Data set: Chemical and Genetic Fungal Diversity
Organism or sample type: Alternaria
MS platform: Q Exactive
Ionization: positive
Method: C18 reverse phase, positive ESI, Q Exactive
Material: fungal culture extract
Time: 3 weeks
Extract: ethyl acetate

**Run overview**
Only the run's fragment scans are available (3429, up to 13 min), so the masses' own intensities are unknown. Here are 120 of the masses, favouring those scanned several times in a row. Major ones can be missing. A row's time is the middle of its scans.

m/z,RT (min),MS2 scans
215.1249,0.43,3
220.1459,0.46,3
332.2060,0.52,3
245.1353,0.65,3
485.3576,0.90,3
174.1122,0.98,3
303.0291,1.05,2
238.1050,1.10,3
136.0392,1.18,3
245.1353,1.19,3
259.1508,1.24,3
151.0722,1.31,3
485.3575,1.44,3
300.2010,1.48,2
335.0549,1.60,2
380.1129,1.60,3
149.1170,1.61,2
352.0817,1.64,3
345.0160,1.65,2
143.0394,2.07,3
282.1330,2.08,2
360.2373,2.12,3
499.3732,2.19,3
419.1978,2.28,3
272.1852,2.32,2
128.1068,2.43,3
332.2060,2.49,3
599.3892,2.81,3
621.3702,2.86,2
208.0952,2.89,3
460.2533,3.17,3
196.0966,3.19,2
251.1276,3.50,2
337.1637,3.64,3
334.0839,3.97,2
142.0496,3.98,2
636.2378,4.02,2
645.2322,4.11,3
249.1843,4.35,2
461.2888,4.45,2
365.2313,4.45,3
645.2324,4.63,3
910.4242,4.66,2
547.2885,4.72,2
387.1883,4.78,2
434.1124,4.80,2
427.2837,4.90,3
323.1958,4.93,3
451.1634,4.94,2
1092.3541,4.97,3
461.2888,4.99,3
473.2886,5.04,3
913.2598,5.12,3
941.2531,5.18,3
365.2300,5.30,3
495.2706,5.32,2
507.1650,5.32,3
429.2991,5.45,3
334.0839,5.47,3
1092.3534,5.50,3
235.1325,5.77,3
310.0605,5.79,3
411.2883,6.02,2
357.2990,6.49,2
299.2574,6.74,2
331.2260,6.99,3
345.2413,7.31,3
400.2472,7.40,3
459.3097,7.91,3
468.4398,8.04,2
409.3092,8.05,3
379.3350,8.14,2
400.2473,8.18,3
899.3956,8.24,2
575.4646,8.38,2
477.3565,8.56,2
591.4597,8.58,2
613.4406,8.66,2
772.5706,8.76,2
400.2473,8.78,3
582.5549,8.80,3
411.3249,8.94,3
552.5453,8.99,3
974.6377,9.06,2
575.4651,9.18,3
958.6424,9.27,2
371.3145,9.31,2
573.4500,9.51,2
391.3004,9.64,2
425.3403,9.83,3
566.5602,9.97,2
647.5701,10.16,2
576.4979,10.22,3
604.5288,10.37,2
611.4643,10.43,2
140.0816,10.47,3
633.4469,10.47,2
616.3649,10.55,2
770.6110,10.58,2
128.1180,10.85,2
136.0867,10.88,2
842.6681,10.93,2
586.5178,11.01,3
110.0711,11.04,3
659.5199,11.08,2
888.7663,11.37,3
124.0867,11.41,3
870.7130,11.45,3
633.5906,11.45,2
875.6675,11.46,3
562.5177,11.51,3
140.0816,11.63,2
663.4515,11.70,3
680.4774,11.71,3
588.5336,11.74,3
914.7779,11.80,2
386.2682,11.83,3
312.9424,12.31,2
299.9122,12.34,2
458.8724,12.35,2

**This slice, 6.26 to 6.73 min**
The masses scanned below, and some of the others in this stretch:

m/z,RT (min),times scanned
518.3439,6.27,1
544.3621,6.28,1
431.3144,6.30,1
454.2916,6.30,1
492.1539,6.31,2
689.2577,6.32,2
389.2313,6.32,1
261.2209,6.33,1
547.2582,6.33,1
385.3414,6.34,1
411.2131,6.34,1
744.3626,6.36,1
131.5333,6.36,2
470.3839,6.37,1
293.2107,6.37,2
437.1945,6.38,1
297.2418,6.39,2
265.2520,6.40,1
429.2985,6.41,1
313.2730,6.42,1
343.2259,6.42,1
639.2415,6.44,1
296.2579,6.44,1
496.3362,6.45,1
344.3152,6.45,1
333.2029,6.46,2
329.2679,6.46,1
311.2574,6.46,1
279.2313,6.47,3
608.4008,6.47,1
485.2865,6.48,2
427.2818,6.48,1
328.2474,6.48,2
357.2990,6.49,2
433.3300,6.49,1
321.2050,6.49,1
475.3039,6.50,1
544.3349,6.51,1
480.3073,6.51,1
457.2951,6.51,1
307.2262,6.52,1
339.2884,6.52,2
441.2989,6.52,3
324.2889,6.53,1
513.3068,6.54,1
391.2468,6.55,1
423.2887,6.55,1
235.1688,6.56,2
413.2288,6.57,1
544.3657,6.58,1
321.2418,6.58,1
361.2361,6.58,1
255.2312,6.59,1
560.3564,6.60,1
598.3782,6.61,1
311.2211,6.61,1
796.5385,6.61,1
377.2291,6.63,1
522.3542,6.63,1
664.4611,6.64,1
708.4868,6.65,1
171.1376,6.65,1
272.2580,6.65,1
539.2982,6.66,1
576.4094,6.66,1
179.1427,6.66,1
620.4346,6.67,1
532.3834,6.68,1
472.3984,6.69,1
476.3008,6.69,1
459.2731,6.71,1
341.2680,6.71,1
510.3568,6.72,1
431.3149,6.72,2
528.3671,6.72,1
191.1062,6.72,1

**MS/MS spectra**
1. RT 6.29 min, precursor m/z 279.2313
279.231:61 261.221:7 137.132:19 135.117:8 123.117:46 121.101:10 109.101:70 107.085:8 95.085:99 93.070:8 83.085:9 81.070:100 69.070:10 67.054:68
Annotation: Ion formula C18H31O2+; adduct and structure open. Likely class: Fatty Acyls.
Fragment ions: 279.231 C18H31O2+ precursor; 261.221 C18H29O+ (loss of H2O); 137.132 C10H17+ (loss of C8H14O2); 135.117 C10H15+ (loss of C8H16O2); 123.117 C9H15+ (loss of C9H16O2); 109.101 C8H13+ (loss of C10H18O2); 107.085 C8H11+ (loss of C10H20O2); 95.085 C7H11+ (loss of C11H20O2); 93.070 C7H9+ (loss of C11H22O2); 83.085 C6H11+ (loss of C12H20O2); 81.070 C6H9+ (loss of C12H22O2); 69.070 C5H9+; 67.054 C5H7+

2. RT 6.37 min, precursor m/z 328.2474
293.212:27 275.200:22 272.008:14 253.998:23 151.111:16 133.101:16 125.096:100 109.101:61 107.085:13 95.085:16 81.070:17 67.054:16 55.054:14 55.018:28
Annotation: Likely formula C18H30O4 ([M+NH4]+, ion C18H34NO4+).
Fragment ions: 275.200 C18H27O2+ (loss of 2 H2O + NH3); 151.111 C10H15O+ (loss of C8H19NO3); 133.101 C10H13+; 125.096 C8H13O+; 109.101 C8H13+; 107.085 C8H11+; 95.085 C7H11+; 81.070 C6H9+; 67.054 C5H7+; 55.054 C4H7+; 55.018 C3H3O+

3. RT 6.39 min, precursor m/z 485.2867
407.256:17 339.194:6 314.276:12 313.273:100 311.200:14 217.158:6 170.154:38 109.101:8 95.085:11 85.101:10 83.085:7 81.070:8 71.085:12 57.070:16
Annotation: Likely the lipid LPG 16:0 (C22H45O9P, [M+H]+).
Fragment ions: 407.256 C20H40O6P+ (loss of C2H6O3); 313.273 C19H37O3+ (loss of C3H9O6P); 217.158 C15H21O+; 109.101 C8H13+; 95.085 C7H11+; 85.101 C6H13+; 83.085 C6H11+; 81.070 C6H9+; 71.085 C5H11+; 57.070 C4H9+

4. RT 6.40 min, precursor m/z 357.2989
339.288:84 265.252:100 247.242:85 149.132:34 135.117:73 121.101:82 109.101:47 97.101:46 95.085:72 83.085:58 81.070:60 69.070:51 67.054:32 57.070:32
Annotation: [M+H]+ of MG 18:1, C21H40O4; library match, given at the level the spectrum supports.
Fragment ions: 339.288 C21H39O3+ (loss of H2O); 265.252 C18H33O+ (loss of C3H8O3); 247.242 C18H31+; 149.132 C11H17+; 135.117 C10H15+; 109.101 C8H13+; 97.101 C7H13+; 95.085 C7H11+; 83.085 C6H11+; 81.070 C6H9+; 69.070 C5H9+; 67.054 C5H7+; 57.070 C4H9+

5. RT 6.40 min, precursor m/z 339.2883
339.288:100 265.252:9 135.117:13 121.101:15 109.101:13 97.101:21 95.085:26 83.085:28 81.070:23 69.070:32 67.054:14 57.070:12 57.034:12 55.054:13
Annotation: Comes out with scan 4, and together they fit one molecule, C21H40O4, as [M+H]+ there and [M+H-H2O]+ here. So this ion is probably C21H39O3+.
Fragment ions: 339.288 C21H39O3+ precursor; 265.252 C18H33O+ (loss of C3H6O2); 135.117 C10H15+; 109.101 C8H13+; 97.101 C7H13+; 95.085 C7H11+; 83.085 C6H11+; 81.070 C6H9+; 69.070 C5H9+; 67.054 C5H7+; 57.070 C4H9+; 57.034 C3H5O+; 55.054 C4H7+

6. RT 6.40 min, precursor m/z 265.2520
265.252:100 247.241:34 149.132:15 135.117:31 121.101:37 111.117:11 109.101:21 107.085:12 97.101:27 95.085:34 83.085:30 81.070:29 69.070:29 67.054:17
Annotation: Ion formula C18H33O+; adduct and structure open.
Fragment ions: 265.252 C18H33O+ precursor; 247.241 C18H31+ (loss of H2O); 149.132 C11H17+ (loss of C7H16O); 135.117 C10H15+ (loss of C8H18O); 111.117 C8H15+ (loss of C10H18O); 109.101 C8H13+ (loss of C10H20O); 107.085 C8H11+ (loss of C10H22O); 97.101 C7H13+ (loss of C11H20O); 95.085 C7H11+ (loss of C11H22O); 83.085 C6H11+ (loss of C12H22O); 81.070 C6H9+ (loss of C12H24O); 69.070 C5H9+ (loss of C13H24O); 67.054 C5H7+ (loss of C13H26O)

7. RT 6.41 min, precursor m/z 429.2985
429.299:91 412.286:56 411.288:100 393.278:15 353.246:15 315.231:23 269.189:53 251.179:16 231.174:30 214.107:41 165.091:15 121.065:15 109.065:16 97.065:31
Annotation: Likely formula C27H40O4 ([M+H]+, ion C27H41O4+).
Fragment ions: 429.299 C27H41O4+ precursor; 411.288 C27H39O3+ (loss of H2O); 393.278 C27H37O2+ (loss of 2 H2O); 353.246 C24H33O2+ (loss of C3H8O2); 315.231 C21H31O2+ (loss of C6H10O2); 269.189 C19H25O+ (loss of C8H16O3); 251.179 C19H23+ (loss of C8H18O4); 231.174 C16H23O+ (loss of C11H18O3); 165.091 C10H13O2+; 121.065 C8H9O+; 109.065 C7H9O+; 97.065 C6H9O+
Candidates for C27H40O4 [M+H]+, with the chance of each: 6% CC1C2C(CC3C4CCC5=CC(=O)CCC5(C)C4CCC32C)OC12CCC(C)(CO)O2 (in silico); 4% CC1C2C(CC3C4CC=C5CC(=O)CCC5(C)C4CCC32C)OC12CCC(C)(O)CO2; 4% CC(CCC1OC2CC3C4CCC5=CC(=O)CCC5(C)C4CCC3(C)C2C1C)C(=O)O; 86% something else

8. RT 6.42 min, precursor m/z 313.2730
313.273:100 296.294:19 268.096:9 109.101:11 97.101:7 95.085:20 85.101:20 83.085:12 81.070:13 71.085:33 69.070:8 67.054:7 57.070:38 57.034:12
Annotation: Ion formula C19H37O3+; adduct and structure open.
Fragment ions: 313.273 C19H37O3+ precursor; 109.101 C8H13+; 97.101 C7H13+; 95.085 C7H11+; 85.101 C6H13+; 83.085 C6H11+; 81.070 C6H9+; 71.085 C5H11+; 69.070 C5H9+; 67.054 C5H7+; 57.070 C4H9+; 57.034 C3H5O+

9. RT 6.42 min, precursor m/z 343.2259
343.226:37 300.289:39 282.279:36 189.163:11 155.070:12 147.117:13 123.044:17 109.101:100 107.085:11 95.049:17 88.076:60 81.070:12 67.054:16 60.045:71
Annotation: Ion formula C22H31O3+; adduct and structure open.
Fragment ions: 343.226 C22H31O3+ precursor; 189.163 C14H21+ (loss of C8H10O3); 155.070 C8H11O3+ (loss of C14H20); 147.117 C11H15+ (loss of C11H16O3); 123.044 C7H7O2+; 109.101 C8H13+; 107.085 C8H11+; 95.049 C6H7O+; 81.070 C6H9+; 67.054 C5H7+

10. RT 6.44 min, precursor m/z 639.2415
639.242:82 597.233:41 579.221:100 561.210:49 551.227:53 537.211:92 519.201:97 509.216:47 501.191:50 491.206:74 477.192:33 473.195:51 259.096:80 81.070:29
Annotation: Level 2: C34H38O12 | [M+H]+ | CC(=O)OC1(C)C(=O)C2=COC3(C=C2C(=C2C(=O)C(C)(OC(C)=O)C(=O)C4=COC5(CCCC(C)O5)CC42)C1=O)CCCC(C)O3.
Fragment ions: 639.242 C34H39O12+ precursor; 597.233 C32H37O11+ (loss of C2H2O); 579.221 C32H35O10+ (loss of C2H4O2); 561.210 C32H33O9+ (loss of C2H6O3); 551.227 C31H35O9+ (loss of C3H4O3); 537.211 C30H33O9+ (loss of C4H6O3); 519.201 C30H31O8+ (loss of C4H8O4); 509.216 C29H33O8+ (loss of C5H6O4); 501.191 C30H29O7+ (loss of C4H10O5); 491.206 C29H31O7+ (loss of C5H8O5); 473.195 C29H29O6+ (loss of C5H10O6); 259.096 C15H15O4+; 81.070 C6H9+

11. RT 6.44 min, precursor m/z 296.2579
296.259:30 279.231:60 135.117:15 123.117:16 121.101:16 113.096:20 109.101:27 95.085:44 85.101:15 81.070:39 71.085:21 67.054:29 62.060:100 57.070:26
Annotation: Lipid: NAE 16:2 (C18H33NO2, [M+H]+).
Fragment ions: 296.259 C18H34NO2+ precursor; 279.231 C18H31O2+ (loss of NH3); 135.117 C10H15+ (loss of C8H19NO2); 123.117 C9H15+ (loss of C9H19NO2); 113.096 C7H13O+ (loss of C11H21NO); 109.101 C8H13+ (loss of C10H21NO2); 95.085 C7H11+; 85.101 C6H13+; 81.070 C6H9+; 71.085 C5H11+; 67.054 C5H7+; 62.060 C2H8NO+; 57.070 C4H9+

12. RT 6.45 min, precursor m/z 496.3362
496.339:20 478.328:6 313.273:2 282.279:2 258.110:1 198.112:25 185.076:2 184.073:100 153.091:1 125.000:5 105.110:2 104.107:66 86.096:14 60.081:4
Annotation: Ion formula C24H51NO7P+; adduct and structure open.
Fragment ions: 496.339 C24H51NO7P+ precursor; 478.328 C24H49NO6P+ (loss of H2O); 198.112 C10H16NO3+; 184.073 C5H15NO4P+; 125.000 C2H6O4P+; 104.107 C5H14NO+; 86.096 C5H12N+; 60.081 C3H10N+

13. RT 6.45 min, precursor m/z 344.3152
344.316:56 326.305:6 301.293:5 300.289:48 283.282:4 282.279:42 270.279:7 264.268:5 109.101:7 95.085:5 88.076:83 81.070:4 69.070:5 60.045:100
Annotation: Likely formula C20H41NO3 ([M+H]+, ion C20H42NO3+).
Fragment ions: 344.316 C20H42NO3+ precursor; 326.305 C20H40NO2+ (loss of H2O); 300.289 C18H38NO2+ (loss of C2H4O); 282.279 C18H36NO+ (loss of C2H6O2); 270.279 C17H36NO+ (loss of C3H6O2); 264.268 C18H34N+; 109.101 C8H13+; 95.085 C7H11+; 88.076 C4H10NO+; 81.070 C6H9+; 69.070 C5H9+; 60.045 C2H6NO+
Candidates for C20H41NO3 [M+H]+, with the chance of each: 39% 4-(hydroxymethyl)-2-methyl-6-tetradecyl-1,3-oxazinan-5-ol, CCCCCCCCCCCCCCC1OC(C)NC(CO)C1O; 61% something else

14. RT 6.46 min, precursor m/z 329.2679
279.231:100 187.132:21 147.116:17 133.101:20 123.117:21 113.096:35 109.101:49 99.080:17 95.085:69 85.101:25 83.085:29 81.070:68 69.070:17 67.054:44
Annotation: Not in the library, but it fragments like FA 18:1;O2 offset by +14.0157 = +CH2. Likely C19H36O4, observed as [M+H]+. Suggests one more CH2 (methylated form or homolog). The scaffold is a hypothesis.
Fragment ions: 279.231 C18H31O2+; 187.132 C10H19O3+ (loss of C9H18O); 147.116 C11H15+; 133.101 C10H13+; 123.117 C9H15+; 113.096 C7H13O+; 109.101 C8H13+; 99.080 C6H11O+; 95.085 C7H11+; 85.101 C6H13+; 83.085 C6H11+; 81.070 C6H9+; 69.070 C5H9+; 67.054 C5H7+

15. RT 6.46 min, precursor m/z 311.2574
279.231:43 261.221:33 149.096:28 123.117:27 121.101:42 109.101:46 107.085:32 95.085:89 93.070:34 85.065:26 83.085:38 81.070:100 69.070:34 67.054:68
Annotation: Comes out with scan 14, and together they fit one molecule, C19H36O4, as [M+H]+ there and [M+H-H2O]+ here. The ion is then C19H35O3+.
Fragment ions: 279.231 C18H31O2+ (loss of CH4O); 261.221 C18H29O+; 149.096 C10H13O+; 123.117 C9H15+ (loss of C10H20O3); 109.101 C8H13+; 107.085 C8H11+; 95.085 C7H11+; 93.070 C7H9+; 85.065 C5H9O+; 83.085 C6H11+; 81.070 C6H9+; 69.070 C5H9+; 67.054 C5H7+

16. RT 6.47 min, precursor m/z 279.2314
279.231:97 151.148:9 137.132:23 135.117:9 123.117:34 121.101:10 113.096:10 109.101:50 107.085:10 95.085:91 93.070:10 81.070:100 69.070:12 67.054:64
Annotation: Ion formula C18H31O2+; adduct and structure open.
Fragment ions: 279.231 C18H31O2+ precursor; 151.148 C11H19+ (loss of C7H12O2); 137.132 C10H17+ (loss of C8H14O2); 135.117 C10H15+ (loss of C8H16O2); 123.117 C9H15+ (loss of C9H16O2); 113.096 C7H13O+ (loss of C11H18O); 109.101 C8H13+ (loss of C10H18O2); 107.085 C8H11+ (loss of C10H20O2); 95.085 C7H11+ (loss of C11H20O2); 93.070 C7H9+ (loss of C11H22O2); 81.070 C6H9+ (loss of C12H22O2); 69.070 C5H9+; 67.054 C5H7+

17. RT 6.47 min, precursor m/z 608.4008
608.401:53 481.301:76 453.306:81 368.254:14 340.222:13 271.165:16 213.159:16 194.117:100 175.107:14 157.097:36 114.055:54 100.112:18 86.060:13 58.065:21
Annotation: Likely formula C31H53N5O7 ([M+H]+, ion C31H54N5O7+).
Fragment ions: 608.401 C31H54N5O7+ precursor; 481.301 C24H41N4O6+ (loss of C7H13NO); 453.306 C23H41N4O5+ (loss of C8H13NO2); 368.254 C19H34N3O4+; 340.222 C17H30N3O4+; 271.165 C13H23N2O4+; 213.159 C11H21N2O2+; 194.117 C11H16NO2+; 175.107 C7H15N2O3+; 157.097 C7H13N2O2+; 114.055 C5H8NO2+; 100.112 C6H14N+; 86.060 C4H8NO+; 58.065 C3H8N+
Candidates for C31H53N5O7 [M+H]+, with the chance of each: 7% CCC(C)C1NC(=O)C2CCCN2C(=O)C(C(C)CC)OC(=O)CCNC(=O)C(C)N(C)C(=O)C(C(C)CC)N(C)C1=O; 6% CCC(C)C1N=C(O)C2CCCN2C(=O)C(CC(C)C)OC(=O)CCN=C(O)C(C)N(C)C(=O)C(C(C)CC)N(C)C1=O; 87% something else

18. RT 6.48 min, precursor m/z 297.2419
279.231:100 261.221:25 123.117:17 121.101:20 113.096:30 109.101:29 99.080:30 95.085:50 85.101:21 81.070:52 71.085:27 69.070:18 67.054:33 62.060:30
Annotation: Ion formula C18H33O3+; adduct and structure open.
Fragment ions: 279.231 C18H31O2+ (loss of H2O); 261.221 C18H29O+ (loss of 2 H2O); 123.117 C9H15+ (loss of C9H18O3); 113.096 C7H13O+ (loss of C11H20O2); 109.101 C8H13+ (loss of C10H20O3); 99.080 C6H11O+ (loss of C12H22O2); 95.085 C7H11+; 85.101 C6H13+; 81.070 C6H9+; 71.085 C5H11+; 69.070 C5H9+; 67.054 C5H7+

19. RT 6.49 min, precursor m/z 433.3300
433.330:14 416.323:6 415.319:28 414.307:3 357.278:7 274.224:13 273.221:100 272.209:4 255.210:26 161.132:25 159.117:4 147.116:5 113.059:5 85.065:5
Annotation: Likely formula C27H44O4 ([M+H]+, ion C27H45O4+).
Fragment ions: 433.330 C27H45O4+ precursor; 415.319 C27H43O3+ (loss of H2O); 357.278 C24H37O2+ (loss of C3H8O2); 273.221 C19H29O+ (loss of C8H16O3); 255.210 C19H27+ (loss of C8H18O4); 161.132 C12H17+; 147.116 C11H15+; 113.059 C6H9O2+; 85.065 C5H9O+

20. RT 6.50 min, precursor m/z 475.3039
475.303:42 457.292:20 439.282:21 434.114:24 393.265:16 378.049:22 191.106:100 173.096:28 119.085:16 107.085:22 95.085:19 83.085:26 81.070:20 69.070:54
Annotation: Ion formula C28H43O6+; adduct and structure open.
Fragment ions: 475.303 C28H43O6+ precursor; 439.282 C28H39O4+ (loss of 2 H2O); 191.106 C12H15O2+; 173.096 C12H13O+; 119.085 C9H11+; 107.085 C8H11+; 95.085 C7H11+; 83.085 C6H11+; 81.070 C6H9+; 69.070 C5H9+

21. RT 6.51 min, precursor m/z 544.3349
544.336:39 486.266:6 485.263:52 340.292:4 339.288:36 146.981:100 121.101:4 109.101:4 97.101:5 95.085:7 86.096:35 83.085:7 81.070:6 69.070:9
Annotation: Lipid LPC 18:1 (C26H52NO7P, [M+Na]+); chains and positions are not fixed.
Fragment ions: 544.336 C26H52NNaO7P+ precursor; 485.263 C23H43NaO7P+ (loss of C3H9N); 339.288 C21H39O3+; 146.981 C2H5NaO4P+; 109.101 C8H13+; 97.101 C7H13+; 95.085 C7H11+; 86.096 C5H12N+; 83.085 C6H11+; 81.070 C6H9+; 69.070 C5H9+

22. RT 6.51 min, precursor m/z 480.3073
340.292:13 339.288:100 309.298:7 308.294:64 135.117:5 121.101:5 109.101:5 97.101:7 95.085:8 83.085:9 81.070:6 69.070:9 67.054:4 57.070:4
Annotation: Level 3: LPE 18:1 | C23H46NO7P | [M+H]+.
Fragment ions: 339.288 C21H39O3+ (loss of C2H8NO4P); 308.294 C20H38NO+ (loss of C3H9O6P); 135.117 C10H15+; 109.101 C8H13+; 97.101 C7H13+; 95.085 C7H11+; 83.085 C6H11+; 81.070 C6H9+; 69.070 C5H9+

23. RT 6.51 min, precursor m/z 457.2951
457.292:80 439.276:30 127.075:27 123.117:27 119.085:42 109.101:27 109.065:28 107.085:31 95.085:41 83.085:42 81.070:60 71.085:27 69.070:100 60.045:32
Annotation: Ion formula probably C28H41O5+.
Fragment ions: 457.292 C28H41O5+ precursor; 127.075 C7H11O2+; 123.117 C9H15+; 119.085 C9H11+; 109.101 C8H13+; 109.065 C7H9O+; 107.085 C8H11+; 95.085 C7H11+; 83.085 C6H11+; 81.070 C6H9+; 71.085 C5H11+; 69.070 C5H9+

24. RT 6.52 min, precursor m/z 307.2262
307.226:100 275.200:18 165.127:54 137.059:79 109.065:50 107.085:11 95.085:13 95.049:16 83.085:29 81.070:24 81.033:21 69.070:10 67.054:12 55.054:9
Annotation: Ion formula C19H31O3+; adduct and structure open.
Fragment ions: 307.226 C19H31O3+ precursor; 275.200 C18H27O2+ (loss of CH4O); 165.127 C11H17O+ (loss of C8H14O2); 137.059 C8H9O2+ (loss of C11H22O); 109.065 C7H9O+ (loss of C12H22O2); 107.085 C8H11+; 95.085 C7H11+; 95.049 C6H7O+; 83.085 C6H11+; 81.070 C6H9+; 81.033 C5H5O+; 69.070 C5H9+; 67.054 C5H7+; 55.054 C4H7+

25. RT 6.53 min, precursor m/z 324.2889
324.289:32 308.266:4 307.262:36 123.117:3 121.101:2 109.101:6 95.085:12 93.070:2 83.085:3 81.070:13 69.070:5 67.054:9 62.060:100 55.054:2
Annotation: Ion formula C20H38NO2+; adduct and structure open.
Fragment ions: 324.289 C20H38NO2+ precursor; 307.262 C20H35O2+ (loss of NH3); 109.101 C8H13+; 95.085 C7H11+; 81.070 C6H9+; 69.070 C5H9+; 67.054 C5H7+; 62.060 C2H8NO+

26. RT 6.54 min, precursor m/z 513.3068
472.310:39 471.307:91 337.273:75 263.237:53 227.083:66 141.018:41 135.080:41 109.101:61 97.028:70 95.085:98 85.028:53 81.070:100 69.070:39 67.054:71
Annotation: Ion formula C27H45O9+; adduct and structure open.
Fragment ions: 337.273 C21H37O3+ (loss of C6H8O6); 263.237 C18H31O+; 141.018 C6H5O4+; 135.080 C9H11O+; 109.101 C8H13+; 97.028 C5H5O2+; 95.085 C7H11+; 85.028 C4H5O2+; 81.070 C6H9+; 69.070 C5H9+; 67.054 C5H7+

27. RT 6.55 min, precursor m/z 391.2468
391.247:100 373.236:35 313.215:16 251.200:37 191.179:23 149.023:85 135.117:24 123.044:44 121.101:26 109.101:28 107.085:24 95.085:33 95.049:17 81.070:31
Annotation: Ion formula C23H35O5+; adduct and structure open.
Fragment ions: 391.247 C23H35O5+ precursor; 373.236 C23H33O4+ (loss of H2O); 313.215 C21H29O2+ (loss of C2H6O3); 251.200 C16H27O2+ (loss of C7H8O3); 191.179 C14H23+; 149.023 C8H5O3+; 135.117 C10H15+; 123.044 C7H7O2+; 109.101 C8H13+; 107.085 C8H11+; 95.085 C7H11+; 95.049 C6H7O+; 81.070 C6H9+

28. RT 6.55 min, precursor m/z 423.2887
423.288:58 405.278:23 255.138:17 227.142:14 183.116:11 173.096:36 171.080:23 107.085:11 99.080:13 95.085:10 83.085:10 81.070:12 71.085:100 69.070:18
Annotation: Ion formula C28H39O3+; adduct and structure open.
Fragment ions: 423.288 C28H39O3+ precursor; 405.278 C28H37O2+ (loss of H2O); 255.138 C17H19O2+ (loss of C11H20O); 227.142 C16H19O+ (loss of C12H20O2); 183.116 C14H15+; 173.096 C12H13O+; 171.080 C12H11O+; 107.085 C8H11+; 99.080 C6H11O+; 95.085 C7H11+; 83.085 C6H11+; 81.070 C6H9+; 71.085 C5H11+; 69.070 C5H9+

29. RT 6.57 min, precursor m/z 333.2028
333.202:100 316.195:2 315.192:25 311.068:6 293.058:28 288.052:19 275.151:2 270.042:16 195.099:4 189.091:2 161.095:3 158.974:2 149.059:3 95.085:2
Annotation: Appears at about the same time as scan 2, and together they fit one molecule, C18H30O4, as [M+NH4]+ there and [M+Na]+ here. So this ion is probably C18H30NaO4+.

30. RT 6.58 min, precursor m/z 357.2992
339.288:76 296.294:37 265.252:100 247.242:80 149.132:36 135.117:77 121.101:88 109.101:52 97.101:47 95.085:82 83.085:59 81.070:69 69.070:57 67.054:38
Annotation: [M+H]+ of MG 18:1, C21H40O4; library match, given at the level the spectrum supports. Double-bond position and branching are not determined.
Fragment ions: 339.288 C21H39O3+ (loss of H2O); 265.252 C18H33O+ (loss of C3H8O3); 247.242 C18H31+; 149.132 C11H17+; 135.117 C10H15+; 109.101 C8H13+; 97.101 C7H13+; 95.085 C7H11+; 83.085 C6H11+; 81.070 C6H9+; 69.070 C5H9+; 67.054 C5H7+

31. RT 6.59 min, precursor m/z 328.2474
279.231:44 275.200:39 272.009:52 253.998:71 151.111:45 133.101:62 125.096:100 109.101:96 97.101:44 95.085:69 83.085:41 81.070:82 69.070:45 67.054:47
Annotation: Likely formula C18H30O4 ([M+NH4]+, ion C18H34NO4+).
Fragment ions: 275.200 C18H27O2+ (loss of 2 H2O + NH3); 151.111 C10H15O+ (loss of C8H19NO3); 133.101 C10H13+; 125.096 C8H13O+; 109.101 C8H13+; 97.101 C7H13+; 95.085 C7H11+; 83.085 C6H11+; 81.070 C6H9+; 69.070 C5H9+; 67.054 C5H7+

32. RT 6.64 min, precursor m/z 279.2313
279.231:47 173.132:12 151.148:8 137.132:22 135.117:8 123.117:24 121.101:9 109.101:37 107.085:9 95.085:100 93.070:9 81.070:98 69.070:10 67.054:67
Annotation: Ion formula C18H31O2+; adduct and structure open. Likely class: Fatty Acyls.
Fragment ions: 279.231 C18H31O2+ precursor; 151.148 C11H19+ (loss of C7H12O2); 137.132 C10H17+ (loss of C8H14O2); 135.117 C10H15+ (loss of C8H16O2); 123.117 C9H15+ (loss of C9H16O2); 109.101 C8H13+ (loss of C10H18O2); 107.085 C8H11+ (loss of C10H20O2); 95.085 C7H11+ (loss of C11H20O2); 93.070 C7H9+ (loss of C11H22O2); 81.070 C6H9+ (loss of C12H22O2); 69.070 C5H9+; 67.054 C5H7+

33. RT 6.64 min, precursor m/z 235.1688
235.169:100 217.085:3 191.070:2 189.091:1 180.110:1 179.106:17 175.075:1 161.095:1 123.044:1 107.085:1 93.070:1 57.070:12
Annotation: Likely 3,5-Ditert-butyl-4-hydroxybenzaldehyde, CC(C)(C)c1cc(C=O)cc(C(C)(C)C)c1O (C15H22O2, [M+H]+).
Fragment ions: 235.169 C15H23O2+ precursor; 179.106 C11H15O2+ (loss of C4H8); 123.044 C7H7O2+ (loss of C8H16); 107.085 C8H11+ (loss of C7H12O2); 93.070 C7H9+ (loss of C8H14O2); 57.070 C4H9+ (loss of C11H14O2)
Candidates for C15H22O2 [M+H]+, with the chance of each: 86% 3,5-Ditert-butyl-4-hydroxybenzaldehyde, CC(C)(C)c1cc(C=O)cc(C(C)(C)C)c1O; 6% 3,5-Di-tert-butylsalicylaldehyde, CC(C)(C)c1cc(C=O)c(O)c(C(C)(C)C)c1; 8% something else

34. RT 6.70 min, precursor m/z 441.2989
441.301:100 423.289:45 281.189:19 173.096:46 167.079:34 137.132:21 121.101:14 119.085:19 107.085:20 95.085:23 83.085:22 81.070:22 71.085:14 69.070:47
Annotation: Ion formula C28H41O4+; adduct and structure open. A better scan would help confirm this.
Fragment ions: 441.301 C28H41O4+ precursor; 423.289 C28H39O3+ (loss of H2O); 281.189 C20H25O+ (loss of C8H16O3); 173.096 C12H13O+; 137.132 C10H17+; 119.085 C9H11+; 107.085 C8H11+; 95.085 C7H11+; 83.085 C6H11+; 81.070 C6H9+; 71.085 C5H11+; 69.070 C5H9+

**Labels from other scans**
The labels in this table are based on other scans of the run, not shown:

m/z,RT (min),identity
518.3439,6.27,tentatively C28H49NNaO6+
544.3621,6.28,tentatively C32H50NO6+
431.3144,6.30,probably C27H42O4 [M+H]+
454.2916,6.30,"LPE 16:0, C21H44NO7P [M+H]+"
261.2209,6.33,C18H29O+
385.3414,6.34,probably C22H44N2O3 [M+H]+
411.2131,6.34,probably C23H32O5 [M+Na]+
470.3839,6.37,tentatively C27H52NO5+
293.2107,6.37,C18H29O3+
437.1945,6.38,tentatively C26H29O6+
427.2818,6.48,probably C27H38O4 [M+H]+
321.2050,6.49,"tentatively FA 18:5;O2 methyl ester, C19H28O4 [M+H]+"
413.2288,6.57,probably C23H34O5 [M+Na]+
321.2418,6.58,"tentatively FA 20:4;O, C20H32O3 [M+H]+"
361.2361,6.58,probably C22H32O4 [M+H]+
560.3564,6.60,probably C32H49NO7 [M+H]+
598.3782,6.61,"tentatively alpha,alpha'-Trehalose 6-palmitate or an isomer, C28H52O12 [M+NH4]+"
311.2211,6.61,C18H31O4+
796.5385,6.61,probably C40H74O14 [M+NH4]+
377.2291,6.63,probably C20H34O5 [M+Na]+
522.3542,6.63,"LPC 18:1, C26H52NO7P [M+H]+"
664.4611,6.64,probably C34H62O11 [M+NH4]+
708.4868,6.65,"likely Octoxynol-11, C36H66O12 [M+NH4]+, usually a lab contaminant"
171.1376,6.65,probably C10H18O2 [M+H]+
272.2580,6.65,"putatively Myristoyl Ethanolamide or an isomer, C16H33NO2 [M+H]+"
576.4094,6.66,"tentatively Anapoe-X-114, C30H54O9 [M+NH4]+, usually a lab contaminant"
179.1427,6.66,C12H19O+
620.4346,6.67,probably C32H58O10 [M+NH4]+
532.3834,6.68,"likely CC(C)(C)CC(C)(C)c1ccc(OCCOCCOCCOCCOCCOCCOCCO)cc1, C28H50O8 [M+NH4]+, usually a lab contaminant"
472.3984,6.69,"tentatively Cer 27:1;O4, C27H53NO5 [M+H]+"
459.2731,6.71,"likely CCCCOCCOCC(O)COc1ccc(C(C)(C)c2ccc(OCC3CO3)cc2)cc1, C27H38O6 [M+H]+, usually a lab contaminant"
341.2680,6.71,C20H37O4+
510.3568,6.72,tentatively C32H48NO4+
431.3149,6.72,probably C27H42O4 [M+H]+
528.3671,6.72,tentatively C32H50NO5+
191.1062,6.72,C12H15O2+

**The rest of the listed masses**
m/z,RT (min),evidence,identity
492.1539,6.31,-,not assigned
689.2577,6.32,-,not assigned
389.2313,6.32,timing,probably [M+H]+ of the molecule that gives 411.2131 (C23H32O5)
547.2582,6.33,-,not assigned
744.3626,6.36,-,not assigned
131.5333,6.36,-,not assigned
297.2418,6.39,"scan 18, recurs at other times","C18H33O3+ (perhaps background, or a peak's tail)"
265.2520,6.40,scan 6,C18H33O+
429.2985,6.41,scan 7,probably C27H40O4 [M+H]+
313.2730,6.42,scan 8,C19H37O3+
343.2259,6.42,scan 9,C22H31O3+
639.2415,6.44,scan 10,"putatively CC(=O)OC1(C)C(=O)C2=COC3(C=C2C(=C2C(=O)C(C)(OC(C)=O)C(=O)C4=COC5(CCCC(C)O5)CC42)C1=O)CCCC(C)O3, C34H38O12 [M+H]+"
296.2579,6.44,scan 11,"NAE 16:2, C18H33NO2 [M+H]+"
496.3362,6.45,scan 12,C24H51NO7P+
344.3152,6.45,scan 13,probably C20H41NO3 [M+H]+
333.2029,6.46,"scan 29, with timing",probably [M+Na]+ of the molecule that gives 328.2474 (C18H30O4)
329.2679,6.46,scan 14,probably C19H36O4 [M+H]+
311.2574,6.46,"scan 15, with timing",probably [M+H-H2O]+ of the molecule that gives 329.2679 (C19H36O4)
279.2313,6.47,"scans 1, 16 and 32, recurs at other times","C18H31O2+ (perhaps background, or a peak's tail)"
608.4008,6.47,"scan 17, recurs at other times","probably C31H53N5O7 [M+H]+ (perhaps background, or a peak's tail)"
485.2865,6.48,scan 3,"likely LPG 16:0, C22H45O9P [M+H]+"
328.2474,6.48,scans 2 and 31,probably C18H30O4 [M+NH4]+
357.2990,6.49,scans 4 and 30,"putatively MG 18:1, C21H40O4 [M+H]+"
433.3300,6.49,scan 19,probably C27H44O4 [M+H]+
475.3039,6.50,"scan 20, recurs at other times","C28H43O6+ (perhaps background, or a peak's tail)"
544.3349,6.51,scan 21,"LPC 18:1, C26H52NO7P [M+Na]+"
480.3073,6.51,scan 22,"LPE 18:1, C23H46NO7P [M+H]+"
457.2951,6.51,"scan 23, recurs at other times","tentatively C28H41O5+ (perhaps background, or a peak's tail)"
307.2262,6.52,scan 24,C19H31O3+
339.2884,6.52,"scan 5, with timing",probably [M+H-H2O]+ of the molecule that gives 357.2990 (putatively MG 18:1)
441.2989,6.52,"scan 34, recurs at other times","probably C28H41O4+ (perhaps background, or a peak's tail)"
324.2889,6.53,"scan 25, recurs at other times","C20H38NO2+ (perhaps background, or a peak's tail)"
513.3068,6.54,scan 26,C27H45O9+
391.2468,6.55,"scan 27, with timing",probably [M+H]+ of the molecule that gives 413.2288 (C23H34O5)
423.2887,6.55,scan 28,C28H39O3+
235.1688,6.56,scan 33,"likely 3,5-Ditert-butyl-4-hydroxybenzaldehyde, C15H22O2 [M+H]+, usually a lab contaminant"
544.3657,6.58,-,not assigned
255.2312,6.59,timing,probably [M+H-NH3]+ of the molecule that gives 272.2580 (putatively Myristoyl Ethanolamide or an isomer)
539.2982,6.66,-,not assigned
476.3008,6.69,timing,"probably [M+NH4]+ of the molecule that gives 459.2731 (C27H38O6), usually a lab contaminant"

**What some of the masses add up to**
- At 6.34 min, 2 masses probably come from one molecule, C23H32O5: 411.2131 [M+Na]+ and 389.2313 [M+H]+.
- At 6.46 min, 2 masses probably come from one molecule, C19H36O4: 329.2679 [M+H]+ and 311.2574 [M+H-H2O]+.
- At 6.48 min, 2 masses probably come from one molecule, C18H30O4: 328.2474 [M+NH4]+ and 333.2029 [M+Na]+.
- At 6.49 min, 2 masses probably come from one molecule, putatively MG 18:1 (C21H40O4): 357.2990 [M+H]+ and 339.2884 [M+H-H2O]+.
- At 6.57 min, 2 masses probably come from one molecule, C23H34O5: 413.2288 [M+Na]+ and 391.2468 [M+H]+.
- At 6.65 min, 2 masses probably come from one molecule, putatively Myristoyl Ethanolamide or an isomer (C16H33NO2): 272.2580 [M+H]+ and 255.2312 [M+H-NH3]+.
- At 6.71 min, 2 masses probably come from one molecule, likely CCCCOCCOCC(O)COc1ccc(C(C)(C)c2ccc(OCC3CO3)cc2)cc1 (C27H38O6), usually a lab contaminant: 459.2731 [M+H]+ and 476.3008 [M+NH4]+.